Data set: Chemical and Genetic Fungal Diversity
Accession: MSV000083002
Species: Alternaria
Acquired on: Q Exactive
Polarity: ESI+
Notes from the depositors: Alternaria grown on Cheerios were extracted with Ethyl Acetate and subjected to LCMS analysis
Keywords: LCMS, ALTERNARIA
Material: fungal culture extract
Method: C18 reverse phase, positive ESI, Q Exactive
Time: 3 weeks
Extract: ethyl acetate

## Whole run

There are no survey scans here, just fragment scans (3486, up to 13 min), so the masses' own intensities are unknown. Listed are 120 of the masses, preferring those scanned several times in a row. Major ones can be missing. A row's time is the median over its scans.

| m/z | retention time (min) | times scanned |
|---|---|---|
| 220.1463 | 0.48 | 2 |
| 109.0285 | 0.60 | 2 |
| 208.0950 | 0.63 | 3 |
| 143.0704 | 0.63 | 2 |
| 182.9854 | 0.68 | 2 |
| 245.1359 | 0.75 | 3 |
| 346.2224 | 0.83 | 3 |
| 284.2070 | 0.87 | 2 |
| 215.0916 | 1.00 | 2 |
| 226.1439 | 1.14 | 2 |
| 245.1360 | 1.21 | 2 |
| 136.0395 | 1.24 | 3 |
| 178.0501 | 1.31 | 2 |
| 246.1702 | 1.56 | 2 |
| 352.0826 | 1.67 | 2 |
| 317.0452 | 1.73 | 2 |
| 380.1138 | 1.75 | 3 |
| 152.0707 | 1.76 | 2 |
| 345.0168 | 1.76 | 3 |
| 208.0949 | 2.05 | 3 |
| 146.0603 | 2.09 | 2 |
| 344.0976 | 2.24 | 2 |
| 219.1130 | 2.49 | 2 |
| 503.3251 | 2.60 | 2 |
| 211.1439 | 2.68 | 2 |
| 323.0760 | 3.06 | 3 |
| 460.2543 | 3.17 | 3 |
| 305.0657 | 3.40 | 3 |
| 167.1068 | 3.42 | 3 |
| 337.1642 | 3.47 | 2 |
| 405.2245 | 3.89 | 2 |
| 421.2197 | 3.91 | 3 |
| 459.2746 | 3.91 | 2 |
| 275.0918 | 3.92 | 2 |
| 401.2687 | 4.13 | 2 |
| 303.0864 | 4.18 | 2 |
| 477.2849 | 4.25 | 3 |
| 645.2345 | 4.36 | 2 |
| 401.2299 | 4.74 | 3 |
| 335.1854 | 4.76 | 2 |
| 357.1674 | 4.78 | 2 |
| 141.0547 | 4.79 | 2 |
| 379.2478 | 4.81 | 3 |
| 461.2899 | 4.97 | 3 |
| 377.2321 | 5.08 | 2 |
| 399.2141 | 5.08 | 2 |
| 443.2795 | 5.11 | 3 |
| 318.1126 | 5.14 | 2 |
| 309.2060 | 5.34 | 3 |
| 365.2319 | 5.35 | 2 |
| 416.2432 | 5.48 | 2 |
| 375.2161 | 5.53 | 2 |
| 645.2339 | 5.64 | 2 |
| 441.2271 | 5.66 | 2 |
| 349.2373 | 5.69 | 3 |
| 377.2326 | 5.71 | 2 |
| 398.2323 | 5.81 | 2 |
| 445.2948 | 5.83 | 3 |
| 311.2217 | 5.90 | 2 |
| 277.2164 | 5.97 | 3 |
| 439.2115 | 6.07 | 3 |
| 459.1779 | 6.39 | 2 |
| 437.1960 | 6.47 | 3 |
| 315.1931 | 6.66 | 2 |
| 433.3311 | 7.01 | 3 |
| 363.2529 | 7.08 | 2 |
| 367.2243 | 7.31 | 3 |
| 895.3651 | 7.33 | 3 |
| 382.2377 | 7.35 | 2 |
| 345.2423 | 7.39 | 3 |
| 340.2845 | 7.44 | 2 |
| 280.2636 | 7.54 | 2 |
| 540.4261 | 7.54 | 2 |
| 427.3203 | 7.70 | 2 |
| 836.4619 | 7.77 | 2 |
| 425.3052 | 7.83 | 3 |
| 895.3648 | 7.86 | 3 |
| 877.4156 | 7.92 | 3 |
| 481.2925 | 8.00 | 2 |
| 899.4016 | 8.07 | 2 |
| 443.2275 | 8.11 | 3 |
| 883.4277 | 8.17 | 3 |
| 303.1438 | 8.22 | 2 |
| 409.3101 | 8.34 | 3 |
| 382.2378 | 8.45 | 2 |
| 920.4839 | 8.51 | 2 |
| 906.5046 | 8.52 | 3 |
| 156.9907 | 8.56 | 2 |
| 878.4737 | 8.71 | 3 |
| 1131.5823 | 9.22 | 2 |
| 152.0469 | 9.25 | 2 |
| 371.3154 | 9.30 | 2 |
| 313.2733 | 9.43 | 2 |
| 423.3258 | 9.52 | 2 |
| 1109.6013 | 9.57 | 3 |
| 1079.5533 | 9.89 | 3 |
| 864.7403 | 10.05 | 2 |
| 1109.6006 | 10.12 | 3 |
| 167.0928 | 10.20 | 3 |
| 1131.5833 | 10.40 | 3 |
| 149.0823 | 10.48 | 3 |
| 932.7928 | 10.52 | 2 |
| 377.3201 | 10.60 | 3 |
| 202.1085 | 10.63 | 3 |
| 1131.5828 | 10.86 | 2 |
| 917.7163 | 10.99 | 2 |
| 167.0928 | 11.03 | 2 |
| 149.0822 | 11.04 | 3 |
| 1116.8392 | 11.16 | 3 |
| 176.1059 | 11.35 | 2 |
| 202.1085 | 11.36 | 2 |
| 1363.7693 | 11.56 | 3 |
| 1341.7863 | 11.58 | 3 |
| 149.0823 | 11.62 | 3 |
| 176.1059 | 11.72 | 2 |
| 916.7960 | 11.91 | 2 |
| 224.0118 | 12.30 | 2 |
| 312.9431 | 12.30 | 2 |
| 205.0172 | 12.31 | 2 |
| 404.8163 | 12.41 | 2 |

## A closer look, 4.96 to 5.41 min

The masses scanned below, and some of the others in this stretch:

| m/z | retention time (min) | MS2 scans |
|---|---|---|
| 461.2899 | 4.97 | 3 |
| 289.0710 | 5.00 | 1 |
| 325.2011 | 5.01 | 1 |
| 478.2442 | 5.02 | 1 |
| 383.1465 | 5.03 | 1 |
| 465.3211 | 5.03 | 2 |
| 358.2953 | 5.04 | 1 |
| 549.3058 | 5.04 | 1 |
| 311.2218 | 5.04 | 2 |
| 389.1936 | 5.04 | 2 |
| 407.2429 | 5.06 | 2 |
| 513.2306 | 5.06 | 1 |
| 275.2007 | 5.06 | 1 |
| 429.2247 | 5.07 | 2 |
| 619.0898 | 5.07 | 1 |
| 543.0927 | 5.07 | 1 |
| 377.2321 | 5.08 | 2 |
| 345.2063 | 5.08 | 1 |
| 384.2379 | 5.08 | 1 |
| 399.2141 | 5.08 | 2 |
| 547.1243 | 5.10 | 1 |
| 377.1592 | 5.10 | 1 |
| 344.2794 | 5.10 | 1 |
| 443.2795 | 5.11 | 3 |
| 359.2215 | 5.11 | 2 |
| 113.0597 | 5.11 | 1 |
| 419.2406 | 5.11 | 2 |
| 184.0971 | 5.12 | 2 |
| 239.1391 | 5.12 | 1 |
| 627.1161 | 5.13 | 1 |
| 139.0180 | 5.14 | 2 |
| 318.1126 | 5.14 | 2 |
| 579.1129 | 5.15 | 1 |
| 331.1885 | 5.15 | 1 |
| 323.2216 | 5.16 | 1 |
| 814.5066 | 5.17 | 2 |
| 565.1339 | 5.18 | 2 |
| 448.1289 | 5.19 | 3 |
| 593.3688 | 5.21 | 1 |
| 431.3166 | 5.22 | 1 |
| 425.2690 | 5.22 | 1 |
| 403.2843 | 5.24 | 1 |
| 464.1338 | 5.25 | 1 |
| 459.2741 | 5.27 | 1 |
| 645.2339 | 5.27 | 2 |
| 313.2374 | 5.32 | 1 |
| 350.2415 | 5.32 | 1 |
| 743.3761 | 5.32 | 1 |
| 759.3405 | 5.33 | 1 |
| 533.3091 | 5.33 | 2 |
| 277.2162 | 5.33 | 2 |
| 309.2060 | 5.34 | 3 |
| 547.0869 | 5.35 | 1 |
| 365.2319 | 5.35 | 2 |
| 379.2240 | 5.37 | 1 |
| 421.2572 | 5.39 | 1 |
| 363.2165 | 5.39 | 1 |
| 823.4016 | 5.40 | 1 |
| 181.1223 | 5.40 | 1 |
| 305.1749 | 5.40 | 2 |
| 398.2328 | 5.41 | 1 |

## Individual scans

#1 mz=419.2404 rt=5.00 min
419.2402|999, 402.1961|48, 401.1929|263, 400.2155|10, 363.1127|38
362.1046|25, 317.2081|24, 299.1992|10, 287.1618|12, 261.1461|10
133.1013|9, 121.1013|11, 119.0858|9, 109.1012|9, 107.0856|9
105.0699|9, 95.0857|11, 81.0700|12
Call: Ion C22H36NaO6+, likely [M+Na]+ of C22H36O6; structure open.

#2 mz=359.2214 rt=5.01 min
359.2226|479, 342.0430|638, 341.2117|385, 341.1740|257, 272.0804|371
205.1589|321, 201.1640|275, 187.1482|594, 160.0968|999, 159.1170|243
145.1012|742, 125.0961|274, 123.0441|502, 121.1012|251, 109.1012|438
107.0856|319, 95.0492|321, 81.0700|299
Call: Composition C22H31O4+; not identified further. Estimated probability 1.00. Likely class: Prenol lipids.
Peak assignments: 81.0700 C6H9+; 95.0492 C6H7O+; 107.0856 C8H11+; 109.1012 C8H13+; 121.1012 C9H13+; 123.0441 C7H7O2+; 125.0961 C8H13O+; 145.1012 C11H13+; 159.1170 C12H15+; 187.1482 C14H19+ loss of C8H12O4; 201.1640 C15H21+ loss of C7H10O4; 205.1589 C14H21O+ loss of C8H10O3; 341.2117 C22H29O3+ loss of H2O; 359.2226 C22H31O4+ precursor

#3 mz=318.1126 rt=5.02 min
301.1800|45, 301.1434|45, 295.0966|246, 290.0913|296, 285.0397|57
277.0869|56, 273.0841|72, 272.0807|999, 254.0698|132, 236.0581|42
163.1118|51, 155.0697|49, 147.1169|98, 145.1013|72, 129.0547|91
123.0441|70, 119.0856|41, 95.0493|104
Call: Fragments with one fitting formula: 163.1118 C11H15O+, 129.0547 C6H9O3+, 123.0441 C7H7O2+, 95.0493 C6H7O+.

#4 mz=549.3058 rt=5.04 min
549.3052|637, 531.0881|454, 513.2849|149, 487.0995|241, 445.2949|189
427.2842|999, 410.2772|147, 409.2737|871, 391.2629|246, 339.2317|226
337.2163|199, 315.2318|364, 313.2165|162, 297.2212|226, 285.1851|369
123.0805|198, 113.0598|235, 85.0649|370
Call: Ion C30H45O9+, likely [M+H]+ of C30H44O9; structure open. Estimated probability 0.80.
Peak assignments: 85.0649 C5H9O+; 113.0598 C6H9O2+; 123.0805 C8H11O+; 285.1851 C19H25O2+; 297.2212 C21H29O+; 313.2165 C21H29O2+; 315.2318 C21H31O2+; 337.2163 C23H29O2+; 339.2317 C23H31O2+; 391.2629 C27H35O2+; 409.2737 C27H37O3+ loss of C3H8O6; 427.2842 C27H39O4+ loss of C3H6O5; 445.2949 C27H41O5+ loss of C3H4O4; 513.2849 C30H41O7+ loss of 2 H2O; 549.3052 C30H45O9+ precursor

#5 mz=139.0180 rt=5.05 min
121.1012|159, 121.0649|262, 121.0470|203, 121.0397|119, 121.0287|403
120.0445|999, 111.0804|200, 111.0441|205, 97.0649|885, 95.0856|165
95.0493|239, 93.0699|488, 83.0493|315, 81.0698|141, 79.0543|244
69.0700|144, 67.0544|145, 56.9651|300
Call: Likely calcium adduct ion: CaC4H7N2O+. This scan alone may not settle the call. Estimated probability 0.77.

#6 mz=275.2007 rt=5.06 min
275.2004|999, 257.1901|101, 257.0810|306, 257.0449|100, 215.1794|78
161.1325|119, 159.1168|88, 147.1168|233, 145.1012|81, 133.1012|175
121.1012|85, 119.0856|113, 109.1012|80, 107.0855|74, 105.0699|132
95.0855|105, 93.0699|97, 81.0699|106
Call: Composition C18H27O2+; not identified further. Estimated probability 1.00.
Peak assignments: 81.0699 C6H9+ loss of C12H18O2; 93.0699 C7H9+ loss of C11H18O2; 95.0855 C7H11+ loss of C11H16O2; 105.0699 C8H9+ loss of C10H18O2; 107.0855 C8H11+ loss of C10H16O2; 109.1012 C8H13+ loss of C10H14O2; 119.0856 C9H11+ loss of C9H16O2; 121.1012 C9H13+ loss of C9H14O2; 133.1012 C10H13+ loss of C8H14O2; 145.1012 C11H13+ loss of C7H14O2; 147.1168 C11H15+ loss of C7H12O2; 159.1168 C12H15+ loss of C6H12O2; 161.1325 C12H17+ loss of C6H10O2; 215.1794 C16H23+ loss of C2H4O2; 257.1901 C18H25O+ loss of H2O; 275.2004 C18H27O2+ precursor

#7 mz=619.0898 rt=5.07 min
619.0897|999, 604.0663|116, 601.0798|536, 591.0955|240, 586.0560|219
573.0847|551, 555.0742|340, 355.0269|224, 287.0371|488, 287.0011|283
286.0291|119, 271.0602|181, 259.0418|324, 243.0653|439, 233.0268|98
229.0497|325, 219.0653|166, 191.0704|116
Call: Precursor loses H2O to 601.0798, CO to 591.0955, CH2O2 to 573.0847, CH2O2 + H2O to 555.0742. Ranked ion formulas (unconfirmed): C25H24NaO17+ 0.58. Top candidate: [M+Na]+ of C25H24O17. Assuming C25H24NaO17+: assigned ions: 601.0798 C25H22NaO16+, 591.0955 C24H24NaO16+, 573.0847 C24H22NaO15+, 555.0742 C24H20NaO14+, 355.0269 C12H12NaO11+, 287.0371 C9H12NaO9+, 287.0011 C8H8NaO10+, 271.0602 C15H11O5+, 259.0418 C8H12NaO8+, 243.0653 C14H11O4+, 233.0268 C6H10NaO8+, 229.0497 C13H9O4+, 219.0653 C12H11O4+, 191.0704 C11H11O3+.

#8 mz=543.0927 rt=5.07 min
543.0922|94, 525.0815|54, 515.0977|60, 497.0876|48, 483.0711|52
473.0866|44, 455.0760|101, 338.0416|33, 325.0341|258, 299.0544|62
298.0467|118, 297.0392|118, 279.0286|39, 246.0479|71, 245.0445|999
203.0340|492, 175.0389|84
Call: Ion C29H19O11+, likely [M+H]+ of C29H18O11; structure open. Estimated probability 0.89.
Peak assignments: 175.0389 C10H7O3+; 203.0340 C11H7O4+; 245.0445 C13H9O5+; 297.0392 C16H9O6+; 298.0467 C16H10O6+•; 299.0544 C16H11O6+; 325.0341 C17H9O7+; 455.0760 C26H15O8+ loss of C3H4O3; 473.0866 C26H17O9+ loss of C3H2O2; 483.0711 C27H15O9+ loss of C2H4O2; 497.0876 C28H17O9+ loss of CH2O2; 515.0977 C28H19O10+ loss of CO; 525.0815 C29H17O10+ loss of H2O; 543.0922 C29H19O11+ precursor

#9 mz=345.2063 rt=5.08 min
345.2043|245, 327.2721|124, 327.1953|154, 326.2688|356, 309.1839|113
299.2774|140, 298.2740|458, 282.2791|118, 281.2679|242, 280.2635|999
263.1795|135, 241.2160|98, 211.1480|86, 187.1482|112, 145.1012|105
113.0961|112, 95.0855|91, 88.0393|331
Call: Best ion formula, uncertain: C21H29O4+. Much of the strong signal is not assigned to this ion.

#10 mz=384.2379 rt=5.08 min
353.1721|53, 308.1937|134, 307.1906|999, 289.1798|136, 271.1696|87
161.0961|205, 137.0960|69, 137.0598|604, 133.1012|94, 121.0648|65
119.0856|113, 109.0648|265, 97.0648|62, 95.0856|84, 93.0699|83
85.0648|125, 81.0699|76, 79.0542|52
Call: Ion C20H34NO6+, likely [M+NH4]+ of C20H30O6; structure open. Estimated probability 0.99.
Peak assignments: 79.0542 C6H7+; 81.0699 C6H9+; 85.0648 C5H9O+; 93.0699 C7H9+; 95.0856 C7H11+; 97.0648 C6H9O+; 109.0648 C7H9O+; 119.0856 C9H11+; 121.0648 C8H9O+; 133.1012 C10H13+; 137.0598 C8H9O2+; 137.0960 C9H13O+; 161.0961 C11H13O+; 271.1696 C18H23O2+; 289.1798 C18H25O3+; 307.1906 C18H27O4+ loss of C2H7NO2

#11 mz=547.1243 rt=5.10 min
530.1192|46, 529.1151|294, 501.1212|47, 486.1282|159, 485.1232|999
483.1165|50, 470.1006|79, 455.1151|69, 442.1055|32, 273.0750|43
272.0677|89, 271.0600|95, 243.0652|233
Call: Ion C29H23O11+, likely [M+H]+ of C29H22O11; structure open. Estimated probability 0.81.
Peak assignments: 243.0652 C14H11O4+; 271.0600 C15H11O5+; 273.0750 C15H13O5+; 485.1232 C28H21O8+ loss of CH2O3

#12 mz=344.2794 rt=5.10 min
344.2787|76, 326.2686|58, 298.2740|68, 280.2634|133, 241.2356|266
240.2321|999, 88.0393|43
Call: Composition C19H38NO4+; not identified further. Estimated probability 1.00.
Peak assignments: 88.0393 C3H6NO2+; 240.2321 C15H30NO+ loss of C4H8O3; 280.2634 C18H34NO+ loss of CH2O2 + H2O; 298.2740 C18H36NO2+ loss of CH2O2; 326.2686 C19H36NO3+ loss of H2O; 344.2787 C19H38NO4+ precursor

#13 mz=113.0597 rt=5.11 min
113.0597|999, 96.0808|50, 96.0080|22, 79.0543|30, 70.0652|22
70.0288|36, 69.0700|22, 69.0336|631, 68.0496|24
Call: [M+H-H2O]+ of C6H10O3; best candidate, uncertain: (Hydroxyethyl)methacrylate, C=C(C)C(=O)OCCO. Estimated probability 0.67.
Peak assignments: 69.0336 C4H5O+ loss of C2H4O; 113.0597 C6H9O2+ precursor
Ranked candidates for C6H10O3 [M+H-H2O]+: (Hydroxyethyl)methacrylate, C=C(C)C(=O)OCCO: 0.67; not listed: 0.33

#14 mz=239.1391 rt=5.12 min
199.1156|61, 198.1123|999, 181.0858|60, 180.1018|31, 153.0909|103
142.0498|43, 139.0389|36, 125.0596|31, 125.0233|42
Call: Best ion formula, uncertain: C12H19N2O3+. Estimated probability 0.87.
Peak assignments: 125.0233 C6H5O3+ loss of C6H14N2; 142.0498 C6H8NO3+ loss of C6H11N; 153.0909 C9H13O2+ loss of C3H6N2O; 181.0858 C10H13O3+ loss of C2H6N2; 198.1123 C10H16NO3+ loss of C2H3N

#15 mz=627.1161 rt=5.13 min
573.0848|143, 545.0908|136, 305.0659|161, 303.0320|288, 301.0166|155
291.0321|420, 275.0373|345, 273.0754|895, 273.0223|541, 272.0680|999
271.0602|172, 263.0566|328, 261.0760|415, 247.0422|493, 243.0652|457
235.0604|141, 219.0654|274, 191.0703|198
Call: Precursor loses 3 H2O to 573.0848.

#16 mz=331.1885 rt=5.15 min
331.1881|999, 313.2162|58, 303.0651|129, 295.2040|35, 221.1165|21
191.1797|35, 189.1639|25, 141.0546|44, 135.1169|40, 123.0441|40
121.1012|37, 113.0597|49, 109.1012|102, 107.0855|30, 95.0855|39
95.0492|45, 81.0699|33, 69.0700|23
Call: Composition C18H28NaO4+; not identified further. Another ion of the same compound would help confirm this. Estimated probability 0.93.
Peak assignments: 69.0700 C5H9+; 81.0699 C6H9+; 95.0492 C6H7O+; 95.0855 C7H11+; 107.0855 C8H11+; 109.1012 C8H13+; 113.0597 C6H9O2+; 121.1012 C9H13+; 123.0441 C7H7O2+; 135.1169 C10H15+ loss of C8H13NaO4; 141.0546 C7H9O3+ loss of C11H19NaO; 189.1639 C14H21+ loss of C4H7NaO4; 191.1797 C14H23+ loss of C4H5NaO4; 221.1165 C13H17O3+ loss of C5H11NaO; 331.1881 C18H28NaO4+ precursor

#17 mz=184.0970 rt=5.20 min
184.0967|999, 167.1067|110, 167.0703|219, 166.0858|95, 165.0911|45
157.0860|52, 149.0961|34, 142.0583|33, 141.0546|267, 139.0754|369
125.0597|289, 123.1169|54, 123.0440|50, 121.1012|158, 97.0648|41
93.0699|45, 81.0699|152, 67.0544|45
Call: Ion C9H14NO3+, likely [M+H]+ of C9H13NO3; structure open. Estimated probability 0.92.
Peak assignments: 67.0544 C5H7+ loss of C4H7NO3; 81.0699 C6H9+ loss of C3H5NO3; 93.0699 C7H9+ loss of C2H5NO3; 97.0648 C6H9O+ loss of C3H5NO2; 123.0440 C7H7O2+ loss of C2H7NO; 125.0597 C7H9O2+ loss of C2H5NO; 139.0754 C8H11O2+ loss of CH3NO; 141.0546 C7H9O3+ loss of C2H5N; 157.0860 C8H13O3+ loss of HCN; 166.0858 C9H12NO2+ loss of H2O; 167.0703 C9H11O3+ loss of NH3; 184.0967 C9H14NO3+ precursor
Ranked candidates for C9H13NO3 [M+H]+: 3-Aipta, CC(=O)C1=C(O)C(C(C)C)NC1=O: 0.20; not listed: 0.80

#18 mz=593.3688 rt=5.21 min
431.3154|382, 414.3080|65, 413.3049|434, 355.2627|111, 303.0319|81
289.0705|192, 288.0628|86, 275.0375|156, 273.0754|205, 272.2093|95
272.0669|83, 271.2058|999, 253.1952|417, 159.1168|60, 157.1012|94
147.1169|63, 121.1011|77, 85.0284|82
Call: Ion C33H53O9+, likely [M+H]+ of C33H52O9; structure open. Estimated probability 0.89. Likely class: Steroids and steroid derivatives.
Peak assignments: 85.0284 C4H5O2+; 121.1011 C9H13+; 147.1169 C11H15+; 157.1012 C12H13+; 159.1168 C12H15+; 253.1952 C19H25+; 271.2058 C19H27O+; 273.0754 C15H13O5+; 289.0705 C15H13O6+; 355.2627 C24H35O2+; 413.3049 C27H41O3+ loss of C6H12O6; 431.3154 C27H43O4+ loss of C6H10O5

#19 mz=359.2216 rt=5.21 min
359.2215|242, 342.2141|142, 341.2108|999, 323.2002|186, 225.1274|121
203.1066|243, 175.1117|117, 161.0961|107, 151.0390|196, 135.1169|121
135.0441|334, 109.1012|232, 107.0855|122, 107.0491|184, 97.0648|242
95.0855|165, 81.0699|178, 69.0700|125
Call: Composition C22H31O4+; not identified further. Estimated probability 1.00.
Peak assignments: 69.0700 C5H9+; 81.0699 C6H9+; 95.0855 C7H11+; 97.0648 C6H9O+; 107.0491 C7H7O+; 107.0855 C8H11+; 109.1012 C8H13+; 135.0441 C8H7O2+; 135.1169 C10H15+; 151.0390 C8H7O3+; 161.0961 C11H13O+ loss of C11H18O3; 175.1117 C12H15O+ loss of C10H16O3; 203.1066 C13H15O2+ loss of C9H16O2; 225.1274 C16H17O+ loss of C6H14O3; 323.2002 C22H27O2+ loss of 2 H2O; 341.2108 C22H29O3+ loss of H2O; 359.2215 C22H31O4+ precursor

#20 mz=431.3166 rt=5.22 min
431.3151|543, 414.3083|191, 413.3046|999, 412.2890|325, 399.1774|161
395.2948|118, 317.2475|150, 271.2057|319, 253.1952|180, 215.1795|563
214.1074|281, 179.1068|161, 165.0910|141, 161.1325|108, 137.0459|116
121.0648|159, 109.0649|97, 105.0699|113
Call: Ion C27H43O4+, likely [M+H]+ of C27H42O4; structure open. Estimated probability 0.74.
Peak assignments: 105.0699 C8H9+; 109.0649 C7H9O+; 121.0648 C8H9O+; 161.1325 C12H17+; 165.0910 C10H13O2+; 179.1068 C11H15O2+; 215.1795 C16H23+; 253.1952 C19H25+ loss of C8H18O4; 271.2057 C19H27O+ loss of C8H16O3; 317.2475 C21H33O2+ loss of C6H10O2; 395.2948 C27H39O2+ loss of 2 H2O; 413.3046 C27H41O3+ loss of H2O; 431.3151 C27H43O4+ precursor

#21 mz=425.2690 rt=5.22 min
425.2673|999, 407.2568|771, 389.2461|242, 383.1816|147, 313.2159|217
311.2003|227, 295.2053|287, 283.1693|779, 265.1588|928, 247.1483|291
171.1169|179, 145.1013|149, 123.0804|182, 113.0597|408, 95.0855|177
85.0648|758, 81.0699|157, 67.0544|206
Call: Best ion formula, uncertain: C27H37O4+. Estimated probability 0.83.
Peak assignments: 67.0544 C5H7+; 81.0699 C6H9+; 85.0648 C5H9O+; 95.0855 C7H11+; 113.0597 C6H9O2+; 123.0804 C8H11O+; 145.1013 C11H13+; 171.1169 C13H15+; 247.1483 C19H19+ loss of C8H18O4; 265.1588 C19H21O+ loss of C8H16O3; 283.1693 C19H23O2+ loss of C8H14O2; 295.2053 C21H27O+ loss of C6H10O3; 311.2003 C21H27O2+ loss of C6H10O2; 313.2159 C21H29O2+ loss of C6H8O2; 425.2673 C27H37O4+ precursor

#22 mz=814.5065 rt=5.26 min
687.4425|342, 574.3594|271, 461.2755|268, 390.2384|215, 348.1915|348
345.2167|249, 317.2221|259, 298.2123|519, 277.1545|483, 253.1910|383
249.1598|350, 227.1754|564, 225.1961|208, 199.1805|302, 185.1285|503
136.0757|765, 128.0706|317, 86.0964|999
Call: Fragments with one fitting formula: 136.0757 C8H10NO+, 128.0706 C6H10NO2+, 86.0964 C5H12N+. Commonly read as 136.0757 (tyrosine immonium), 86.0964 (leucine or isoleucine immonium), though other structures fit.

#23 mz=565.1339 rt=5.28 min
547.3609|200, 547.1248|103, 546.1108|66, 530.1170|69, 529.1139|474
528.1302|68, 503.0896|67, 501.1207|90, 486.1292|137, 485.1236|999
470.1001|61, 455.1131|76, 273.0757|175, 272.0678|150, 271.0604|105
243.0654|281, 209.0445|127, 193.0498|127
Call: Ion C29H25O12+, likely [M+H]+ of C29H24O12; structure open. Estimated probability 0.95.
Peak assignments: 193.0498 C10H9O4+; 209.0445 C10H9O5+; 243.0654 C14H11O4+; 271.0604 C15H11O5+; 272.0678 C15H12O5+•; 273.0757 C15H13O5+; 455.1131 C27H19O7+ loss of C2H6O5; 485.1236 C28H21O8+ loss of CH4O4; 529.1139 C29H21O10+ loss of 2 H2O; 547.1248 C29H23O11+ loss of H2O
Ranked candidates for C29H24O12 [M+H]+: COc1cc(O)c(C(=O)O)c(-c2c(C)cc(O)c(O)c2-c2c(O)c(O)cc(C)c2-c2cc(O)cc(O)c2C(=O)O)c1 (in silico): 0.13; not listed: 0.87

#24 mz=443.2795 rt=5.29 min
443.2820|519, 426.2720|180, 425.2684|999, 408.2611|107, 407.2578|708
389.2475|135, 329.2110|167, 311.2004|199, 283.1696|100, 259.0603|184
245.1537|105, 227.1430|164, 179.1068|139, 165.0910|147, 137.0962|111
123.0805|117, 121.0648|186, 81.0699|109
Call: Composition C27H39O5+; not identified further. Estimated probability 1.00.
Peak assignments: 81.0699 C6H9+; 121.0648 C8H9O+; 123.0805 C8H11O+; 137.0962 C9H13O+; 165.0910 C10H13O2+; 179.1068 C11H15O2+; 227.1430 C16H19O+; 245.1537 C16H21O2+ loss of C11H18O3; 259.0603 C14H11O5+ loss of C13H28; 283.1696 C19H23O2+ loss of C8H16O3; 311.2004 C21H27O2+ loss of C6H12O3; 329.2110 C21H29O3+ loss of C6H10O2; 389.2475 C27H33O2+ loss of 3 H2O; 407.2578 C27H35O3+ loss of 2 H2O; 425.2684 C27H37O4+ loss of H2O; 443.2820 C27H39O5+ precursor

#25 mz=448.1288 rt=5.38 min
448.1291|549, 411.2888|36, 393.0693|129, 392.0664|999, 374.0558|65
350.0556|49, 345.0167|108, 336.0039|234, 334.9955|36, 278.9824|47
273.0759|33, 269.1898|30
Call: Reads as metal adduct ion. Estimated probability 0.50.

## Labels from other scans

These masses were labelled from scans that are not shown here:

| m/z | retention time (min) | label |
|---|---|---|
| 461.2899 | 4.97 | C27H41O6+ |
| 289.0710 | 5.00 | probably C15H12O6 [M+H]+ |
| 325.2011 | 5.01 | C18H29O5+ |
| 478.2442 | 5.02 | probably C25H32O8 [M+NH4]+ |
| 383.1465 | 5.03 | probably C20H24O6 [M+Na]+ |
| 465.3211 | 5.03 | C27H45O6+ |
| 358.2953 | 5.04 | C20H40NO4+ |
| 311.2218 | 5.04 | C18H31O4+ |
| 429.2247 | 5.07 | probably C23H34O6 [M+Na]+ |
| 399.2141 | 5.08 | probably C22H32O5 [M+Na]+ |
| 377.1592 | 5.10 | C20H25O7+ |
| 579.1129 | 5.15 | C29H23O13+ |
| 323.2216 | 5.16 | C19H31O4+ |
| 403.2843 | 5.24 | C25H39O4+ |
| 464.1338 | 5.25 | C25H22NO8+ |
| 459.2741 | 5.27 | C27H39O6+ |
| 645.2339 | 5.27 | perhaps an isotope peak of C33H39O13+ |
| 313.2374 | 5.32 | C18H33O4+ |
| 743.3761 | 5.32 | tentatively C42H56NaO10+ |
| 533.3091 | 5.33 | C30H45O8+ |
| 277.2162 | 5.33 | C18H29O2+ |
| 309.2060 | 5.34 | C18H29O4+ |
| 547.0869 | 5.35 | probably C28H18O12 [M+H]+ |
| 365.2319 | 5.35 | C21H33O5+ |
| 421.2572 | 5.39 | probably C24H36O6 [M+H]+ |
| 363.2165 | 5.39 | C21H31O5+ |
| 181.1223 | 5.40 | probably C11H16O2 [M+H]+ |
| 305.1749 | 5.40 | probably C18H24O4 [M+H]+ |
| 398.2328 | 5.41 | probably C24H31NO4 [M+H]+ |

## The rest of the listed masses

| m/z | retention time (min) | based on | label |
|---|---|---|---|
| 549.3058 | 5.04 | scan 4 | probably C30H44O9 [M+H]+ |
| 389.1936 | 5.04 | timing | probably [M+Na]+ of the molecule that gives 384.2379 (C20H30O6) |
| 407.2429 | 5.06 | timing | probably [M+H]+ of the molecule that gives 429.2247 (C23H34O6) |
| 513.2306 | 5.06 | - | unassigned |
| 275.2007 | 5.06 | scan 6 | C18H27O2+ |
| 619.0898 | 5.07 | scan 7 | unassigned |
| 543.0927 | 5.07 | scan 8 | probably C29H18O11 [M+H]+ |
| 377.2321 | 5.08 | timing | probably [M+H]+ of the molecule that gives 399.2141 (C22H32O5) |
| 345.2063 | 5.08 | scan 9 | tentatively C21H29O4+ (the spectrum may be mixed) |
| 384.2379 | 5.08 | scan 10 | probably C20H30O6 [M+NH4]+ |
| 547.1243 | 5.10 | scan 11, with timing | probably [M+H-H2O]+ of the molecule that gives 565.1339 (C29H24O12) |
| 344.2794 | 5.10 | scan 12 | C19H38NO4+ |
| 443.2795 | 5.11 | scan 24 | C27H39O5+ |
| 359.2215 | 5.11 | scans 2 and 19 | C22H31O4+ |
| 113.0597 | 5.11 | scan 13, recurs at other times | tentatively (Hydroxyethyl)methacrylate, C6H10O3 [M+H-H2O]+, usually a lab contaminant (perhaps background, or a peak's tail) |
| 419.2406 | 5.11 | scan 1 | probably C22H36O6 [M+Na]+ |
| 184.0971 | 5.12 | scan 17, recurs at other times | probably C9H13NO3 [M+H]+ (perhaps background, or a peak's tail) |
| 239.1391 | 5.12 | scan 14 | tentatively C12H19N2O3+ |
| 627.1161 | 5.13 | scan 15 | unassigned |
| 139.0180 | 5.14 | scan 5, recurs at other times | probably a calcium adduct ion (perhaps background, or a peak's tail) |
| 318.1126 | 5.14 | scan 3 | unassigned |
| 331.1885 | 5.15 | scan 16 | probably C18H28NaO4+ |
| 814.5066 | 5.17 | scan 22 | unassigned |
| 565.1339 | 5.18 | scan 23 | probably C29H24O12 [M+H]+ |
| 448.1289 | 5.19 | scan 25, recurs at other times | probably a metal adduct ion (perhaps background, or a peak's tail) |
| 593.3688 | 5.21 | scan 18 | probably C33H52O9 [M+H]+ |
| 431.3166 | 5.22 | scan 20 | probably C27H42O4 [M+H]+ |
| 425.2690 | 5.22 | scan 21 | tentatively C27H37O4+ |
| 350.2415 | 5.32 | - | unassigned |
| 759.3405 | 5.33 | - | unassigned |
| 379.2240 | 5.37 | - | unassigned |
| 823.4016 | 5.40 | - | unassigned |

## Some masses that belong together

- At 5.07 min, 2 masses probably come from one molecule, C23H34O6: 429.2247 [M+Na]+ and 407.2429 [M+H]+.
- At 5.08 min, 2 masses probably come from one molecule, C20H30O6: 384.2379 [M+NH4]+ and 389.1936 [M+Na]+.
- At 5.08 min, 2 masses probably come from one molecule, C22H32O5: 399.2141 [M+Na]+ and 377.2321 [M+H]+.
- At 5.18 min, 2 masses probably come from one molecule, C29H24O12: 565.1339 [M+H]+ and 547.1243 [M+H-H2O]+.